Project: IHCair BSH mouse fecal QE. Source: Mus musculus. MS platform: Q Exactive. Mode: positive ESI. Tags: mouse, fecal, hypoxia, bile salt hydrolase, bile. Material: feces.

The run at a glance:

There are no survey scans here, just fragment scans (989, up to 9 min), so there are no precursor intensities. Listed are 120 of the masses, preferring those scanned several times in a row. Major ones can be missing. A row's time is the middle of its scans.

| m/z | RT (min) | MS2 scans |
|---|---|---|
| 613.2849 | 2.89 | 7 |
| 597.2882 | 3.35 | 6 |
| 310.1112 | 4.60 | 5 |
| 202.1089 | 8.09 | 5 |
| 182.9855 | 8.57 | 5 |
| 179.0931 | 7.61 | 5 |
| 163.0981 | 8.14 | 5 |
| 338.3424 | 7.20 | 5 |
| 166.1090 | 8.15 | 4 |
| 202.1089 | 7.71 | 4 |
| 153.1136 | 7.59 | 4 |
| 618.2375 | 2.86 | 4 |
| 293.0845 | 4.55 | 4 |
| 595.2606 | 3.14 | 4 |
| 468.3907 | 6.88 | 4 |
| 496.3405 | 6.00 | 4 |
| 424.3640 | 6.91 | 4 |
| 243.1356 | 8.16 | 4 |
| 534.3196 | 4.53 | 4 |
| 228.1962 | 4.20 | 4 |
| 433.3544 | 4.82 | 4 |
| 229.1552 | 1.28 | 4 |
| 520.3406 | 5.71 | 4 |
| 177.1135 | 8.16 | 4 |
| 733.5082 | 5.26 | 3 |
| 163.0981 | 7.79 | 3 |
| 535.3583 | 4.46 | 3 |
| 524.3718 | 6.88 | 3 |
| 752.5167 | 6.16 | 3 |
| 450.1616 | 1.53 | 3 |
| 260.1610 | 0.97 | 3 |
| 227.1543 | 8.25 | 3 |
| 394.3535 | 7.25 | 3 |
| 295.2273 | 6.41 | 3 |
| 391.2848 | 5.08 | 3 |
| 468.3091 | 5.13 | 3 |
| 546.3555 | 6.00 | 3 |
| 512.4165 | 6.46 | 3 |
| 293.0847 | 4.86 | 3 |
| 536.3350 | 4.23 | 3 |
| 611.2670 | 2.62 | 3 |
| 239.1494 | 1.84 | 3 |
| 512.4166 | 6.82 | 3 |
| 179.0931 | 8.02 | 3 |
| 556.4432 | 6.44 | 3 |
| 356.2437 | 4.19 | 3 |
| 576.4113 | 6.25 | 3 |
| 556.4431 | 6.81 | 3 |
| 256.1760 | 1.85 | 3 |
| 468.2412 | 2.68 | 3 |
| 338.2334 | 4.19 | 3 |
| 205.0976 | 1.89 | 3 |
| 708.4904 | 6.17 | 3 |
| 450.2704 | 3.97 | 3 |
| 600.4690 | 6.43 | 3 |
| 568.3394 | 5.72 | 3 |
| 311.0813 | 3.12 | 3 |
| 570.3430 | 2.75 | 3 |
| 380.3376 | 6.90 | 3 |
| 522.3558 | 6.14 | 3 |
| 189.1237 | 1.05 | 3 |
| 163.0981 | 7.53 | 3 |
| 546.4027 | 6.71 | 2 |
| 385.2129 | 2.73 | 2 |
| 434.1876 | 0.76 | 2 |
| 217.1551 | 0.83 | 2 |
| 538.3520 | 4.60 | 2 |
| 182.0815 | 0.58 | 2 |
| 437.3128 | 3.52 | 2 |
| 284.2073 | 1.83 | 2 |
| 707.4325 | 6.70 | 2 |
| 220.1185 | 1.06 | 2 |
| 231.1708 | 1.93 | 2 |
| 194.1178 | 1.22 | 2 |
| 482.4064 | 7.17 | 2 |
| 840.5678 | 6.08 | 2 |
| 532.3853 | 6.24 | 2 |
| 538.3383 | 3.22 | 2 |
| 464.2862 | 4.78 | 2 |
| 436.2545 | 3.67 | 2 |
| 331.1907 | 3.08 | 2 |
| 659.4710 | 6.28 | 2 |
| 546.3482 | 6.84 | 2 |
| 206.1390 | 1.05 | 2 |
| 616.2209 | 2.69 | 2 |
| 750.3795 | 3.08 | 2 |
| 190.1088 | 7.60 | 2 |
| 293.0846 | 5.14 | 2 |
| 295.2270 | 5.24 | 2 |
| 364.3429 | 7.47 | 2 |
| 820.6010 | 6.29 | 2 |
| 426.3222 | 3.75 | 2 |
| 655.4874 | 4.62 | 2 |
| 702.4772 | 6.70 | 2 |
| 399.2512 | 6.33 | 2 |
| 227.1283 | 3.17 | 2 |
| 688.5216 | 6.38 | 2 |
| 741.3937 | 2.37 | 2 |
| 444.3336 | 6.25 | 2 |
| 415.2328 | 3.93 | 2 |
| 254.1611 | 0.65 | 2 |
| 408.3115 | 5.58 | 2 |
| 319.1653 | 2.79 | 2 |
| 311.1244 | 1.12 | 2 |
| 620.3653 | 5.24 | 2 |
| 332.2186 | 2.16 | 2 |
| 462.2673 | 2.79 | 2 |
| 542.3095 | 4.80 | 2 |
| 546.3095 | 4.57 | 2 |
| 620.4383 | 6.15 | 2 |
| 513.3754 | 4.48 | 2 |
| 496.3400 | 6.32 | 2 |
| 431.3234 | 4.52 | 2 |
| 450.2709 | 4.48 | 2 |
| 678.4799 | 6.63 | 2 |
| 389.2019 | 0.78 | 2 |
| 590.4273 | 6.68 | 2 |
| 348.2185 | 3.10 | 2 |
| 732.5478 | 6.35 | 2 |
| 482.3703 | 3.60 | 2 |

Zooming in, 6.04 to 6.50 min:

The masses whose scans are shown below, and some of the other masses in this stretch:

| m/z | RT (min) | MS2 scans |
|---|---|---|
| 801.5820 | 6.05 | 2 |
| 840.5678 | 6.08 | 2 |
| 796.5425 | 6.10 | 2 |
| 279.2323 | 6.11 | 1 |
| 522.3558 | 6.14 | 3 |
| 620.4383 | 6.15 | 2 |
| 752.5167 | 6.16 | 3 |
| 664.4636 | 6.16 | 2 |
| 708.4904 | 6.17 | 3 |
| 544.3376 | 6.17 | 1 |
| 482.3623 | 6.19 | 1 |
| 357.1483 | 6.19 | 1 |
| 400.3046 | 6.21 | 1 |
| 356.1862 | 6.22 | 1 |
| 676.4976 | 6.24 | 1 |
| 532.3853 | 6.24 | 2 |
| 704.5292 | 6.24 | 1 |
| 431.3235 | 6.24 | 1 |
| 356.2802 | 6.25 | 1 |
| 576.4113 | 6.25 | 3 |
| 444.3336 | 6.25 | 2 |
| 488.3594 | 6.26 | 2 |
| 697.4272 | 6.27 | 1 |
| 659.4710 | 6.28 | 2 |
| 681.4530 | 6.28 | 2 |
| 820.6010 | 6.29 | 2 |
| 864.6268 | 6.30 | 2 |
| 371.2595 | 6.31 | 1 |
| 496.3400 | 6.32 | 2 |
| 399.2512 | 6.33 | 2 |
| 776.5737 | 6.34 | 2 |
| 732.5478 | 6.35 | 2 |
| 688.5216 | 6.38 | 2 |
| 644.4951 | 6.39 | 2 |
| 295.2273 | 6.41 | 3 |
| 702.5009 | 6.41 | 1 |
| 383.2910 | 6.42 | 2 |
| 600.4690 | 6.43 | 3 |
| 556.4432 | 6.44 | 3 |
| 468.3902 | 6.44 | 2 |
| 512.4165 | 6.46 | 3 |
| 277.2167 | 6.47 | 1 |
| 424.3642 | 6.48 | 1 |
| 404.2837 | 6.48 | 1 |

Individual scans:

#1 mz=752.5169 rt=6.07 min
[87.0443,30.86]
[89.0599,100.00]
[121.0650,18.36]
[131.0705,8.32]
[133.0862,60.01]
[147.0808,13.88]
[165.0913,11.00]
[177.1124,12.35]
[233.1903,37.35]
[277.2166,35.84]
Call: Tentatively CC(C)(C)CC(C)(C)c1ccc(OCCOCCOCCOCCOCCOCCOCCOCCOCCOCCOCCOCCO)cc1 (C38H70O13, [M+NH4]+). Class: Benzene and substituted derivatives.
Peak assignments: 277.2166 C18H29O2+; 233.1903 C16H25O+; 177.1124 C8H17O4+; 165.0913 C10H13O2+; 147.0808 C10H11O+; 133.0862 C6H13O3+; 131.0705 C6H11O3+; 121.0650 C8H9O+; 89.0599 C4H9O2+; 87.0443 C4H7O2+
Possible structures for C38H70O13 [M+NH4]+ (probability): CC(C)(C)CC(C)(C)c1ccc(OCCOCCOCCOCCOCCOCCOCCOCCOCCOCCOCCOCCO)cc1, p=0.59; CCCCCCCCc1ccc(OCCOCCOCCOCCOCCOCCOCCOCCOCCOCCOCCOCCO)cc1, p=0.08; none of these, p=0.33

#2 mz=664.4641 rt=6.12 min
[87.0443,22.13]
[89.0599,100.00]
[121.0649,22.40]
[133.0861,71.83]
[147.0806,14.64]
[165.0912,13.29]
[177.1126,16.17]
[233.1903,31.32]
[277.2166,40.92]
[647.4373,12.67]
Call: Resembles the [M+NH4]+ spectrum of Nonoxynol-9 (CCCCCCCCCc1ccc(OCCOCCOCCOCCOCCOCCOCCOCCOCCO)cc1, m/z 634.4525); the precursor differs by +CH2O. Formula C34H62O11, [M+NH4]+. Treat the relationship as a lead only.
Peak assignments: 647.4373 C34H63O11+ loss of NH3; 277.2166 C18H29O2+; 177.1126 C8H17O4+; 165.0912 C10H13O2+; 147.0806 C10H11O+; 133.0861 C6H13O3+; 121.0649 C8H9O+; 89.0599 C4H9O2+; 87.0443 C4H7O2+

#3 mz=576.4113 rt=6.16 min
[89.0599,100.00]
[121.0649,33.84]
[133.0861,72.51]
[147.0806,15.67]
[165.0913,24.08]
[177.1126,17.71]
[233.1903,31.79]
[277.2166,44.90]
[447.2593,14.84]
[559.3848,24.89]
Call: Tentatively Anapoe-X-114, CC(C)(C)CC(C)(C)c1ccc(OCCOCCOCCOCCOCCOCCOCCOCCO)cc1 (C30H54O9, [M+NH4]+).
Peak assignments: 559.3848 C30H55O9+ loss of NH3; 447.2593 C22H39O9+; 277.2166 C18H29O2+; 233.1903 C16H25O+; 177.1126 C8H17O4+; 165.0913 C10H13O2+; 147.0806 C10H11O+; 133.0861 C6H13O3+; 121.0649 C8H9O+; 89.0599 C4H9O2+
Possible structures for C30H54O9 [M+NH4]+ (probability): Anapoe-X-114, CC(C)(C)CC(C)(C)c1ccc(OCCOCCOCCOCCOCCOCCOCCOCCO)cc1, p=0.53; CCCCCCCCc1ccc(OCCOCCOCCOCCOCCOCCOCCOCCO)cc1, p=0.11; none of these, p=0.36

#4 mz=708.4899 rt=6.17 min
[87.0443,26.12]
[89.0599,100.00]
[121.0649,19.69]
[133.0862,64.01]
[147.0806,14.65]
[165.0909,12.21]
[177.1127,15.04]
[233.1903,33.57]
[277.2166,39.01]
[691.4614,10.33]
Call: Tentatively Octoxynol-11, CC(C)(C)CC(C)(C)c1ccc(OCCOCCOCCOCCOCCOCCOCCOCCOCCOCCOCCO)cc1 (C36H66O12, [M+NH4]+).
Peak assignments: 691.4614 C36H67O12+ loss of NH3; 277.2166 C18H29O2+; 233.1903 C16H25O+; 177.1127 C8H17O4+; 165.0909 C10H13O2+; 147.0806 C10H11O+; 133.0862 C6H13O3+; 121.0649 C8H9O+; 89.0599 C4H9O2+; 87.0443 C4H7O2+
Possible structures for C36H66O12 [M+NH4]+ (probability): Octoxynol-11, CC(C)(C)CC(C)(C)c1ccc(OCCOCCOCCOCCOCCOCCOCCOCCOCCOCCOCCO)cc1, p=0.58; CCCCCCCCc1ccc(OCCOCCOCCOCCOCCOCCOCCOCCOCCOCCOCCO)cc1, p=0.08; none of these, p=0.34

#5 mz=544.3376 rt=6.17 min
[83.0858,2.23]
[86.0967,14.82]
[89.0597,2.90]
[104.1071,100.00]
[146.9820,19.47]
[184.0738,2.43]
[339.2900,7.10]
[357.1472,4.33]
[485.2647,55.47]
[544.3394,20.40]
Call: C26H52NO7P, seen as [M+Na]+: LPC 18:1. Class: lysophosphatidylcholine.
Peak assignments: 544.3394 precursor; 485.2647 C23H43NaO7P+ loss of C3H9N; 339.2900 C21H39O3+; 146.9820 C2H5NaO4P+; 104.1071 C5H14NO+; 86.0967 C5H12N+; 83.0858 C6H11+

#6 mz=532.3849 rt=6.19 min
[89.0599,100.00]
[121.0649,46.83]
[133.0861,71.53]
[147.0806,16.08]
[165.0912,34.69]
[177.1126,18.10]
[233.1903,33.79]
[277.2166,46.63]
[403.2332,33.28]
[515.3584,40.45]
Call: Likely CC(C)(C)CC(C)(C)c1ccc(OCCOCCOCCOCCOCCOCCOCCO)cc1 (C28H50O8, [M+NH4]+). Class: Benzene and substituted derivatives.
Peak assignments: 515.3584 C28H51O8+ loss of NH3; 403.2332 C20H35O8+ (piece *c1ccc(OCCOCCOCCOCCOCCOCCOCCO)cc1); 277.2166 C18H29O2+ (piece *CCOCCOc1ccc(C(C)(C)CC(C)(C)C)cc1); 233.1903 C16H25O+ (piece *CCOc1ccc(C(C)(C)CC(C)(C)C)cc1); 165.0912 C10H13O2+; 147.0806 C10H11O+; 121.0649 C8H9O+
Possible structures for C28H50O8 [M+NH4]+ (probability): CC(C)(C)CC(C)(C)c1ccc(OCCOCCOCCOCCOCCOCCOCCO)cc1, p=0.78; none of these, p=0.22

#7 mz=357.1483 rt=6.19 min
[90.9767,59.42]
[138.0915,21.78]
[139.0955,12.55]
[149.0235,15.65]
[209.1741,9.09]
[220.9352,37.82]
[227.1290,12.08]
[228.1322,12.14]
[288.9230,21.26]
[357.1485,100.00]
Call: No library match. No confident formula. Low-mass fragments fit 138.0915 C8H12NO+.

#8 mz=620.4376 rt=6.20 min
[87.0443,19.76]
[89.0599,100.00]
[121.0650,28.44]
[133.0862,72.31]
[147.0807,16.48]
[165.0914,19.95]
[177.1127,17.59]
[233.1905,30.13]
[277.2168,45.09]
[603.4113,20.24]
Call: Level 3: related to the [M+NH4]+ ion of Nonoxynol-9, CCCCCCCCCc1ccc(OCCOCCOCCOCCOCCOCCOCCOCCOCCO)cc1, with -CH2 (-14.0157 Da). Ion C32H62NO10+, neutral C32H58O10. Reads as one CH2 fewer (demethylated form or lower homolog). The scaffold is a hypothesis.
Peak assignments: 603.4113 C32H59O10+ loss of NH3; 277.2168 C18H29O2+; 233.1905 C16H25O+; 177.1127 C8H17O4+; 165.0914 C10H13O2+; 147.0807 C10H11O+; 133.0862 C6H13O3+; 121.0650 C8H9O+; 89.0599 C4H9O2+; 87.0443 C4H7O2+

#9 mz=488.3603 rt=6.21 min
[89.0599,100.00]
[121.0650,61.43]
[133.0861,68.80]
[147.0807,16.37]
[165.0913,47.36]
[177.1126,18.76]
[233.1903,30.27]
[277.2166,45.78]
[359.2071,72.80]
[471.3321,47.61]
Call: Likely CC(C)(C)CC(C)(C)c1ccc(OCCOCCOCCOCCOCCOCCO)cc1 (C26H46O7, [M+NH4]+). Class: Benzene and substituted derivatives.
Peak assignments: 471.3321 C26H47O7+ loss of NH3; 359.2071 C18H31O7+ (piece *c1ccc(OCCOCCOCCOCCOCCOCCO)cc1); 233.1903 C16H25O+ (piece *CCOc1ccc(C(C)(C)CC(C)(C)C)cc1); 165.0913 C10H13O2+; 147.0807 C10H11O+; 121.0650 C8H9O+
Possible structures for C26H46O7 [M+NH4]+ (probability): CC(C)(C)CC(C)(C)c1ccc(OCCOCCOCCOCCOCCOCCO)cc1, p=0.78; none of these, p=0.22

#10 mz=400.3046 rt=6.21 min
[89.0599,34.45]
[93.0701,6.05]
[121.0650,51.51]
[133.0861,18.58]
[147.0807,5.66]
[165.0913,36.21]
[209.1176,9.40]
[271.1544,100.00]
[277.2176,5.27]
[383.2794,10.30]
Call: Likely Triton X-45(n=4), CC(C)(C)CC(C)(C)c1ccc(OCCOCCOCCOCCO)cc1 (C22H38O5, [M+NH4]+). Class: Benzene and substituted derivatives.
Peak assignments: 383.2794 C22H39O5+ loss of NH3; 271.1544 C14H23O5+ (piece *c1ccc(OCCOCCOCCOCCO)cc1); 209.1176 C12H17O3+; 165.0913 C10H13O2+; 147.0807 C10H11O+; 121.0650 C8H9O+; 93.0701 C7H9+
Possible structures for C22H38O5 [M+NH4]+ (probability): Triton X-45(n=4), CC(C)(C)CC(C)(C)c1ccc(OCCOCCOCCOCCO)cc1, p=0.79; none of these, p=0.21

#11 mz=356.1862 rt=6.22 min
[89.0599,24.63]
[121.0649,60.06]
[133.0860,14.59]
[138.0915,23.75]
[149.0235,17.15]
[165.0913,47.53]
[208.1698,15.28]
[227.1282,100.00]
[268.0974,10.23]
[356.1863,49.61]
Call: The ion is C21H26NO4+. Class: Benzene and substituted derivatives.
Peak assignments: 356.1863 precursor; 268.0974 C16H14NO3+ loss of C5H12O; 227.1282 C12H19O4+; 208.1698 C13H22NO+; 165.0913 C10H13O2+; 149.0235 C8H5O3+; 138.0915 C8H12NO+; 121.0649 C8H9O+

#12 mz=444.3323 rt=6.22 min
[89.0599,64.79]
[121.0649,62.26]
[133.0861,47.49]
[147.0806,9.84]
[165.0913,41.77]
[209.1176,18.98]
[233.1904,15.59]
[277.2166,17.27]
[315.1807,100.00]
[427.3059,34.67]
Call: Likely CC(C)(C)CC(C)(C)c1ccc(OCCOCCOCCOCCOCCO)cc1 (C24H42O6, [M+NH4]+). Class: Benzene and substituted derivatives.
Peak assignments: 427.3059 C24H43O6+ loss of NH3; 315.1807 C16H27O6+ (piece *c1ccc(OCCOCCOCCOCCOCCO)cc1); 233.1904 C16H25O+ (piece *CCOc1ccc(C(C)(C)CC(C)(C)C)cc1); 209.1176 C12H17O3+; 165.0913 C10H13O2+; 147.0806 C10H11O+; 121.0649 C8H9O+
Possible structures for C24H42O6 [M+NH4]+ (probability): CC(C)(C)CC(C)(C)c1ccc(OCCOCCOCCOCCOCCO)cc1, p=0.77; none of these, p=0.23

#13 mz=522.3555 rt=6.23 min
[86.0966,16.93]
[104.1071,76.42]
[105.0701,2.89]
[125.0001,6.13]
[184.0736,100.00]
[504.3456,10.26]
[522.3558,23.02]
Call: Appears at about the same time as scan 5, and the two masses fit one molecule, C26H52NO7P, as [M+Na]+ there and [M+H]+ here. Lipid: LPC 18:1 (C26H52NO7P, [M+H]+).
Peak assignments: 522.3558 precursor; 504.3456 C26H51NO6P+ loss of H2O; 184.0736 C5H15NO4P+; 125.0001 C2H6O4P+; 104.1071 C5H14NO+; 86.0966 C5H12N+

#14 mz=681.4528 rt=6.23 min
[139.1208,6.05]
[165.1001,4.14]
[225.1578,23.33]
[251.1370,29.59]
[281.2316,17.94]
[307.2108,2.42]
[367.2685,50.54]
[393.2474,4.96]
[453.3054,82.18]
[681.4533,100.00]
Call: Ion formula probably C32H62N6NaO8+.
Peak assignments: 681.4533 precursor; 281.2316 C13H30N4NaO+; 251.1370 C11H20N2NaO3+; 225.1578 C10H22N2NaO2+; 165.1001 C7H14N2NaO+; 139.1208 C6H16N2Na+

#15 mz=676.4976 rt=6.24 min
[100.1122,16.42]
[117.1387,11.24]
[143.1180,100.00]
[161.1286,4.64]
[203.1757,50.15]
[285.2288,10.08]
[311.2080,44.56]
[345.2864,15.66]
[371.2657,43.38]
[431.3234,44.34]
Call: Ion formula probably C32H66N7O8+. Another ion of the same compound would help confirm this.
Peak assignments: 431.3234 C21H43N4O5+; 371.2657 C18H35N4O4+; 345.2864 C17H37N4O3+; 285.2288 C14H29N4O2+; 203.1757 C10H23N2O2+; 161.1286 C7H17N2O2+; 143.1180 C7H15N2O+; 117.1387 C6H17N2+; 100.1122 C6H14N+

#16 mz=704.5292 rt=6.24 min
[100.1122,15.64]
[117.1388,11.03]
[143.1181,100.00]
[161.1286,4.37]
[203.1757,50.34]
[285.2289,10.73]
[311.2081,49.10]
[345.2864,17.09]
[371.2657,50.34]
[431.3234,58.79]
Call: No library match. No confident formula. Low-mass fragments fit 143.1181 C7H15N2O+, 117.1388 C6H17N2+, 100.1122 C6H14N+.

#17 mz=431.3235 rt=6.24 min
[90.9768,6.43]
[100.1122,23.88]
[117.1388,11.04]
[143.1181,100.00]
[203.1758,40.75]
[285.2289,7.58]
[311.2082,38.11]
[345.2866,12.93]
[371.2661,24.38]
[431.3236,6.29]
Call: C21H43N4O5+; most likely C21H42N4O5 as [M+H]+. No structure assigned.
Peak assignments: 431.3236 precursor; 371.2661 C18H35N4O4+ loss of C3H8O; 345.2866 C17H37N4O3+ loss of C4H6O2; 285.2289 C14H29N4O2+; 203.1758 C10H23N2O2+; 143.1181 C7H15N2O+; 117.1388 C6H17N2+; 100.1122 C6H14N+

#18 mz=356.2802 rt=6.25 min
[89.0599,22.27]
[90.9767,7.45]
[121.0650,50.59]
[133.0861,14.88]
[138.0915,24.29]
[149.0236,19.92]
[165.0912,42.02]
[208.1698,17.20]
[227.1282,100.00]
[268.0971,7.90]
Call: The ion is C20H38NO4+.
Peak assignments: 227.1282 C12H19O4+; 208.1698 C13H22NO+; 165.0912 C10H13O2+; 121.0650 C8H9O+

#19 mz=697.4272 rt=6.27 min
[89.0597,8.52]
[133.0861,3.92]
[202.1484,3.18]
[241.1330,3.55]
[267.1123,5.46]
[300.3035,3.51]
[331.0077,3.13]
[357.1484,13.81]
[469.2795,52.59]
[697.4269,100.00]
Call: C32H62KN6O8+; most likely C32H62N6O8 as [M+K]+. No structure assigned. Class: Organic carbonic acids and derivatives. Another ion of the same compound would help confirm this.
Peak assignments: 697.4269 precursor; 331.0077 C11H8KN4O6+; 267.1123 C16H15N2O2+; 241.1330 C15H17N2O+

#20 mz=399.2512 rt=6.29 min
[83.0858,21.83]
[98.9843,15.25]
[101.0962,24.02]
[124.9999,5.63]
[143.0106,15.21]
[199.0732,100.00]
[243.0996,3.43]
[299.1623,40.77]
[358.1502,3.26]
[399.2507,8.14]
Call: Tri(butoxyethyl)phosphate, C18H39O7P, [M+H]+, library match (level 2). SMILES CCCCOCCOP(=O)(OCCOCCCC)OCCOCCCC. Belongs to Organic acids and derivatives / Organic phosphoric acids and derivatives.
Peak assignments: 399.2507 precursor; 299.1623 C12H28O6P+ (piece *OP(=O)(OCCOCCCC)OCCOCCCC); 243.0996 C8H20O6P+; 199.0732 C6H16O5P+; 143.0106 C2H8O5P+; 124.9999 C2H6O4P+; 101.0962 C6H13O+ (piece *CCOCCCC); 98.9843 H4O4P+; 83.0858 C6H11+

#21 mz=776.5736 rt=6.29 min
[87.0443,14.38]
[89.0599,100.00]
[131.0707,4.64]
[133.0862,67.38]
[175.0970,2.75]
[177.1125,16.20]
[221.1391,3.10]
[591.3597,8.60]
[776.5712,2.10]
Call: Ion formula probably C38H82NO14+. Class: Organooxygen compounds.
Peak assignments: 776.5712 precursor; 591.3597 C26H55O14+; 177.1125 C8H17O4+; 133.0862 C6H13O3+; 131.0707 C6H11O3+; 89.0599 C4H9O2+; 87.0443 C4H7O2+
Possible structures for C38H78O14 [M+NH4]+ (probability): CCCCCCCCCCCCOCCOCCOCCOCCOCCOCCOCCOCCOCCOCCOCCOCCOCCO, p=0.42; none of these, p=0.58

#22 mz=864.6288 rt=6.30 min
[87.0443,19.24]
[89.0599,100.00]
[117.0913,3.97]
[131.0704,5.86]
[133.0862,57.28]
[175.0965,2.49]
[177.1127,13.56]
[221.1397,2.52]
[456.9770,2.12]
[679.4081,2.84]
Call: Tentatively CCCCCCCCCCCCOCCOCCOCCOCCOCCOCCOCCOCCOCCOCCOCCOCCOCCOCCOCCO or a related isomer (C42H86O16, [M+NH4]+).
Peak assignments: 177.1127 C8H17O4+; 133.0862 C6H13O3+; 131.0704 C6H11O3+; 89.0599 C4H9O2+; 87.0443 C4H7O2+

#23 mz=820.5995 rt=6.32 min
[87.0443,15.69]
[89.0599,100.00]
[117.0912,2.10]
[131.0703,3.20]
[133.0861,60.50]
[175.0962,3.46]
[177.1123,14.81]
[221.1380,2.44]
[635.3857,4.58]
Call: Tentatively CCCCCCCCCCCCOCCOCCOCCOCCOCCOCCOCCOCCOCCOCCOCCOCCOCCOCCO or a related isomer (C40H82O15, [M+NH4]+). Class: Organooxygen compounds. This scan alone may not settle the call.
Peak assignments: 635.3857 C28H59O15+; 177.1123 C8H17O4+; 133.0861 C6H13O3+; 89.0599 C4H9O2+; 87.0443 C4H7O2+

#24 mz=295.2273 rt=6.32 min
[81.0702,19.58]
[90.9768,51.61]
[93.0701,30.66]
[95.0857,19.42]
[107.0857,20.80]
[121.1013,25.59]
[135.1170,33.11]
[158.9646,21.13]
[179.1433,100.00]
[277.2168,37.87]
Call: A weak lead: FA 18:3;O, C18H30O3, [M+H]+.
Peak assignments: 277.2168 C18H29O2+ loss of H2O; 179.1433 C12H19O+; 135.1170 C10H15+; 121.1013 C9H13+; 107.0857 C8H11+; 95.0857 C7H11+; 93.0701 C7H9+; 81.0702 C6H9+

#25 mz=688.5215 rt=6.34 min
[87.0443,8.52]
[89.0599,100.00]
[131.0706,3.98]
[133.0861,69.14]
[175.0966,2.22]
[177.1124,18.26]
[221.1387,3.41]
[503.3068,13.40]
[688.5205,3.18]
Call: C34H74NO12+; most likely C34H70O12 as [M+NH4]+. No structure assigned. Class: Organooxygen compounds.
Peak assignments: 688.5205 precursor; 503.3068 C22H47O12+; 177.1124 C8H17O4+; 133.0861 C6H13O3+; 89.0599 C4H9O2+; 87.0443 C4H7O2+
Possible structures for C34H70O12 [M+NH4]+ (probability): CCCCCCCCCCCCOCCOCCOCCOCCOCCOCCOCCOCCOCCOCCOCCO, p=0.36; CCCCCCCCCCC(C)OCCOCCOCCOCCOCCOCCOCCOCCOCCOCCOCCO (in silico), p=0.04; none of these, p=0.60

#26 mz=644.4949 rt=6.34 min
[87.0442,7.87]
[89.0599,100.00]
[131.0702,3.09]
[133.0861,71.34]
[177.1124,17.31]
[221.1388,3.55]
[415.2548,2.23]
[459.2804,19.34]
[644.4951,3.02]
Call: Level 3: related to the [M+NH4]+ ion of Polidocanol, CCCCCCCCCCCCOCCOCCOCCOCCOCCOCCOCCOCCOCCO, with +C2H4O (+44.0262 Da). Formula C32H66O11, [M+NH4]+. Treat the relationship as a lead only.
Peak assignments: 644.4951 precursor; 459.2804 C20H43O11+; 415.2548 C18H39O10+; 221.1388 C10H21O5+; 177.1124 C8H17O4+; 133.0861 C6H13O3+; 131.0702 C6H11O3+; 89.0599 C4H9O2+; 87.0442 C4H7O2+

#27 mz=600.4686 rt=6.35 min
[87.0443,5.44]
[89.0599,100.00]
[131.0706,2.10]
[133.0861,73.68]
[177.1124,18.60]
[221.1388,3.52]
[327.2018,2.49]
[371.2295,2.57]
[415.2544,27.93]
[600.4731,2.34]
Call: Likely Polidocanol, CCCCCCCCCCCCOCCOCCOCCOCCOCCOCCOCCOCCOCCO or a close isomer (C30H62O10, [M+NH4]+). Class: Organooxygen compounds.
Peak assignments: 600.4731 precursor; 415.2544 C18H39O10+; 177.1124 C8H17O4+; 133.0861 C6H13O3+; 89.0599 C4H9O2+; 87.0443 C4H7O2+

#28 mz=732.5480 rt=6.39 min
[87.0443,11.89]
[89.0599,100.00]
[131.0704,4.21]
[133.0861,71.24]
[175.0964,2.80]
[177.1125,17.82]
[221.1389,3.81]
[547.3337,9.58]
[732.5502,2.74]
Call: Tentatively CCCCCCCCCCCCOCCOCCOCCOCCOCCOCCOCCOCCOCCOCCOCCOCCO or a related isomer (C36H74O13, [M+NH4]+). Class: Organooxygen compounds.
Peak assignments: 732.5502 precursor; 547.3337 C24H51O13+; 177.1125 C8H17O4+; 133.0861 C6H13O3+; 131.0704 C6H11O3+; 89.0599 C4H9O2+; 87.0443 C4H7O2+

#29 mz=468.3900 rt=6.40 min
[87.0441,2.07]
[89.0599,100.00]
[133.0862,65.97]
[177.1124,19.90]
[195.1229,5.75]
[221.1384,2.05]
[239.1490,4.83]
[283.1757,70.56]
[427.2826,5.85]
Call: C24H54NO7+; most likely C24H50O7 as [M+NH4]+. No structure assigned. Class: Organooxygen compounds.
Peak assignments: 283.1757 C12H27O7+; 239.1490 C10H23O6+; 195.1229 C8H19O5+
Possible structures for C24H50O7 [M+NH4]+ (probability): Hexaethylene glycol monododecyl ether, CCCCCCCCCCCCOCCOCCOCCOCCOCCOCCO, p=0.38; CCCCCCCCCCC(C)OCCOCCOCCOCCOCCOCCO (in silico), p=0.05; none of these, p=0.57

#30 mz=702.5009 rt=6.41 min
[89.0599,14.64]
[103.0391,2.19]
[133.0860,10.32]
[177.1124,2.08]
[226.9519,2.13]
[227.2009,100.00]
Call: Likely CCCCCCCCCCCC(=O)OCCOCCOCCOCCOCCOCCOCCOCCOCCOCCOCCO or a close isomer (C34H68O13, [M+NH4]+). Class: Fatty Acyls.
Peak assignments: 227.2009 C14H27O2+; 133.0860 C6H13O3+; 89.0599 C4H9O2+

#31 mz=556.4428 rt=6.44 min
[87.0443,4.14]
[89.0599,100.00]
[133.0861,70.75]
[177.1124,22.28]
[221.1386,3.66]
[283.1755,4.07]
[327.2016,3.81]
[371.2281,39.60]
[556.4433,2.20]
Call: Likely Octaethylene glycol monododecyl ether, CCCCCCCCCCCCOCCOCCOCCOCCOCCOCCOCCOCCO or a close isomer (C28H58O9, [M+NH4]+). Class: Organooxygen compounds.
Peak assignments: 556.4433 precursor; 371.2281 C16H35O9+; 283.1755 C12H27O7+; 177.1124 C8H17O4+; 133.0861 C6H13O3+; 89.0599 C4H9O2+; 87.0443 C4H7O2+

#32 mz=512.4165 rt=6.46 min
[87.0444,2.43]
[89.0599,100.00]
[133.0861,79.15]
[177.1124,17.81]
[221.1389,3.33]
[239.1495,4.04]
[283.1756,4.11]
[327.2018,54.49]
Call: C26H58NO8+; most likely C26H54O8 as [M+NH4]+. No structure assigned. Class: Organooxygen compounds.
Peak assignments: 327.2018 C14H31O8+; 283.1756 C12H27O7+; 239.1495 C10H23O6+; 177.1124 C8H17O4+; 133.0861 C6H13O3+; 89.0599 C4H9O2+

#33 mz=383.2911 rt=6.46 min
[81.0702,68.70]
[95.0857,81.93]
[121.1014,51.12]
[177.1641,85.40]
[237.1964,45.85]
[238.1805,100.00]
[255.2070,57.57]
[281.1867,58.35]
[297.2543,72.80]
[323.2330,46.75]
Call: Tentatively CC(C)OC(=O)NC1CCC(CC2CCC(NC(=O)OC(C)C)CC2)CC1 (C21H38N2O4, [M+H]+).
Peak assignments: 323.2330 C18H31N2O3+ loss of C3H8O; 297.2543 C17H33N2O2+ loss of C4H6O2; 281.1867 C15H25N2O3+; 255.2070 C14H27N2O2+; 238.1805 C14H24NO2+; 237.1964 C14H25N2O+; 177.1641 C13H21+; 121.1014 C9H13+; 95.0857 C7H11+; 81.0702 C6H9+
Possible structures for C21H38N2O4 [M+H]+ (probability): CC(C)OC(=O)NC1CCC(CC2CCC(NC(=O)OC(C)C)CC2)CC1, p=0.57; CCCOC(=O)NC1CCC(CC2CCC(NC(=O)OCCC)CC2)CC1, p=0.06; none of these, p=0.37

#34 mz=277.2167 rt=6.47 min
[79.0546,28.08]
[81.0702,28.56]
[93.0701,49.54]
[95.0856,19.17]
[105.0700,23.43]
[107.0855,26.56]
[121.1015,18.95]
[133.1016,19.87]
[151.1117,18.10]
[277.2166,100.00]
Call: Comes out with scan 24, and the two masses fit one molecule, C18H30O3, as [M+H]+ there and [M+H-H2O]+ here. So this ion is probably C18H29O2+.
Peak assignments: 277.2166 precursor; 151.1117 C10H15O+; 133.1016 C10H13+; 121.1015 C9H13+; 107.0855 C8H11+; 105.0700 C8H9+; 95.0856 C7H11+; 93.0701 C7H9+; 81.0702 C6H9+; 79.0546 C6H7+

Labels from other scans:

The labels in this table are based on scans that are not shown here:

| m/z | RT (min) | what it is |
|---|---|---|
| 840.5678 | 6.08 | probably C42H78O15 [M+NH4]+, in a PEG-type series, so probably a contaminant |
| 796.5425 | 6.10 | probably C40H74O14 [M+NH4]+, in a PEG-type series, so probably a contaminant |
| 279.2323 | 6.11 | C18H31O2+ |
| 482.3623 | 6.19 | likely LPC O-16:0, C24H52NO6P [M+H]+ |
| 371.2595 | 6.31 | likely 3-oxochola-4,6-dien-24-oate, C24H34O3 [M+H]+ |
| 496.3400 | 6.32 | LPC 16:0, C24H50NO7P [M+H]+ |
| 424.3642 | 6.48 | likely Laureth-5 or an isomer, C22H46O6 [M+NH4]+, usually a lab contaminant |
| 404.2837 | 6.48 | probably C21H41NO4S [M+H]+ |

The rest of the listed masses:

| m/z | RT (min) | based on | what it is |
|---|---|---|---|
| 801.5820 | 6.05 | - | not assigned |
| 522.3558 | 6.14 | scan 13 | LPC 18:1, C26H52NO7P [M+H]+ |
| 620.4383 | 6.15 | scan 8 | probably C32H58O10 [M+NH4]+, in a PEG-type series, so probably a contaminant |
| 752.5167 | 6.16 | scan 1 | tentatively CC(C)(C)CC(C)(C)c1ccc(OCCOCCOCCOCCOCCOCCOCCOCCOCCOCCOCCOCCO)cc1, C38H70O13 [M+NH4]+, usually a lab contaminant |
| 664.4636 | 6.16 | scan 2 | probably C34H62O11 [M+NH4]+, in a PEG-type series, so probably a contaminant |
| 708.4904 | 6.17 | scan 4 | tentatively Octoxynol-11, C36H66O12 [M+NH4]+, usually a lab contaminant |
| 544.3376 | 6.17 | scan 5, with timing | probably [M+Na]+ of the molecule that gives 522.3558 (LPC 18:1) |
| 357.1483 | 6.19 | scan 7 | not assigned |
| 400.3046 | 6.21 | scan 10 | likely Triton X-45(n=4), C22H38O5 [M+NH4]+, usually a lab contaminant |
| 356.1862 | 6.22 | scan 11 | C21H26NO4+ |
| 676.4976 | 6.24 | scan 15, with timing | probably [M+NH4]+ of the molecule that gives 697.4272 (C32H62N6O8) |
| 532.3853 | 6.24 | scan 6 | likely CC(C)(C)CC(C)(C)c1ccc(OCCOCCOCCOCCOCCOCCOCCO)cc1, C28H50O8 [M+NH4]+, usually a lab contaminant |
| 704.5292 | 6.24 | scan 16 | not assigned |
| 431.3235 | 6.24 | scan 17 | probably C21H42N4O5 [M+H]+ |
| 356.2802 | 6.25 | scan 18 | C20H38NO4+ |
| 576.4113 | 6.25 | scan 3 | tentatively Anapoe-X-114, C30H54O9 [M+NH4]+, usually a lab contaminant |
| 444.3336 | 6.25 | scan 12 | likely CC(C)(C)CC(C)(C)c1ccc(OCCOCCOCCOCCOCCO)cc1, C24H42O6 [M+NH4]+, usually a lab contaminant |
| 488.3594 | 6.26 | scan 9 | likely CC(C)(C)CC(C)(C)c1ccc(OCCOCCOCCOCCOCCOCCO)cc1, C26H46O7 [M+NH4]+, usually a lab contaminant |
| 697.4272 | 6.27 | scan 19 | probably C32H62N6O8 [M+K]+ |
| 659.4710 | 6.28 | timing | probably [M+H]+ of the molecule that gives 697.4272 (C32H62N6O8) |
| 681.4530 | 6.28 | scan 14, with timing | probably [M+Na]+ of the molecule that gives 697.4272 (C32H62N6O8) |
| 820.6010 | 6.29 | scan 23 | tentatively CCCCCCCCCCCCOCCOCCOCCOCCOCCOCCOCCOCCOCCOCCOCCOCCOCCOCCO or an isomer, C40H82O15 [M+NH4]+, usually a lab contaminant |
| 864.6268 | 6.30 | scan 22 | tentatively CCCCCCCCCCCCOCCOCCOCCOCCOCCOCCOCCOCCOCCOCCOCCOCCOCCOCCOCCO or an isomer, C42H86O16 [M+NH4]+, usually a lab contaminant |
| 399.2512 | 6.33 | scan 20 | putatively Tri(butoxyethyl)phosphate, C18H39O7P [M+H]+, usually a lab contaminant |
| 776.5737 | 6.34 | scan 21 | tentatively C38H82NO14+, in a PEG-type series, so probably a contaminant |
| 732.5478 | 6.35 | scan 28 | tentatively CCCCCCCCCCCCOCCOCCOCCOCCOCCOCCOCCOCCOCCOCCOCCOCCO or an isomer, C36H74O13 [M+NH4]+, usually a lab contaminant |
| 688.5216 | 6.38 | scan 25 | probably C34H70O12 [M+NH4]+, in a PEG-type series, so probably a contaminant |
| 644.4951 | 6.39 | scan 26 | probably C32H66O11 [M+NH4]+, in a PEG-type series, so probably a contaminant |
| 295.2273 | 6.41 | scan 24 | tentatively FA 18:3;O, C18H30O3 [M+H]+ |
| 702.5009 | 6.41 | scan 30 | likely CCCCCCCCCCCC(=O)OCCOCCOCCOCCOCCOCCOCCOCCOCCOCCOCCO or an isomer, C34H68O13 [M+NH4]+, usually a lab contaminant |
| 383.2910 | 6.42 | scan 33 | tentatively CC(C)OC(=O)NC1CCC(CC2CCC(NC(=O)OC(C)C)CC2)CC1, C21H38N2O4 [M+H]+ |
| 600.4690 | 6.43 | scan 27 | likely Polidocanol or an isomer, C30H62O10 [M+NH4]+, usually a lab contaminant |
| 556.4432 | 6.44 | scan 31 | likely Octaethylene glycol monododecyl ether or an isomer, C28H58O9 [M+NH4]+, usually a lab contaminant |
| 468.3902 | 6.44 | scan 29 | probably C24H50O7 [M+NH4]+, in a PEG-type series, so probably a contaminant |
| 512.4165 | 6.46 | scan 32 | probably C26H54O8 [M+NH4]+, in a PEG-type series, so probably a contaminant |
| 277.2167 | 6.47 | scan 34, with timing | probably [M+H-H2O]+ of the molecule that gives 295.2273 (tentatively FA 18:3;O) |

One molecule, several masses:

- At 6.14 min, 2 masses probably come from one molecule, LPC 18:1 (C26H52NO7P): 522.3558 [M+H]+ and 544.3376 [M+Na]+.
- At 6.27 min, 4 masses probably come from one molecule, C32H62N6O8: 697.4272 [M+K]+, 659.4710 [M+H]+, 681.4530 [M+Na]+ and 676.4976 [M+NH4]+.
- At 6.41 min, 2 masses probably come from one molecule, tentatively FA 18:3;O (C18H30O3): 295.2273 [M+H]+ and 277.2167 [M+H-H2O]+.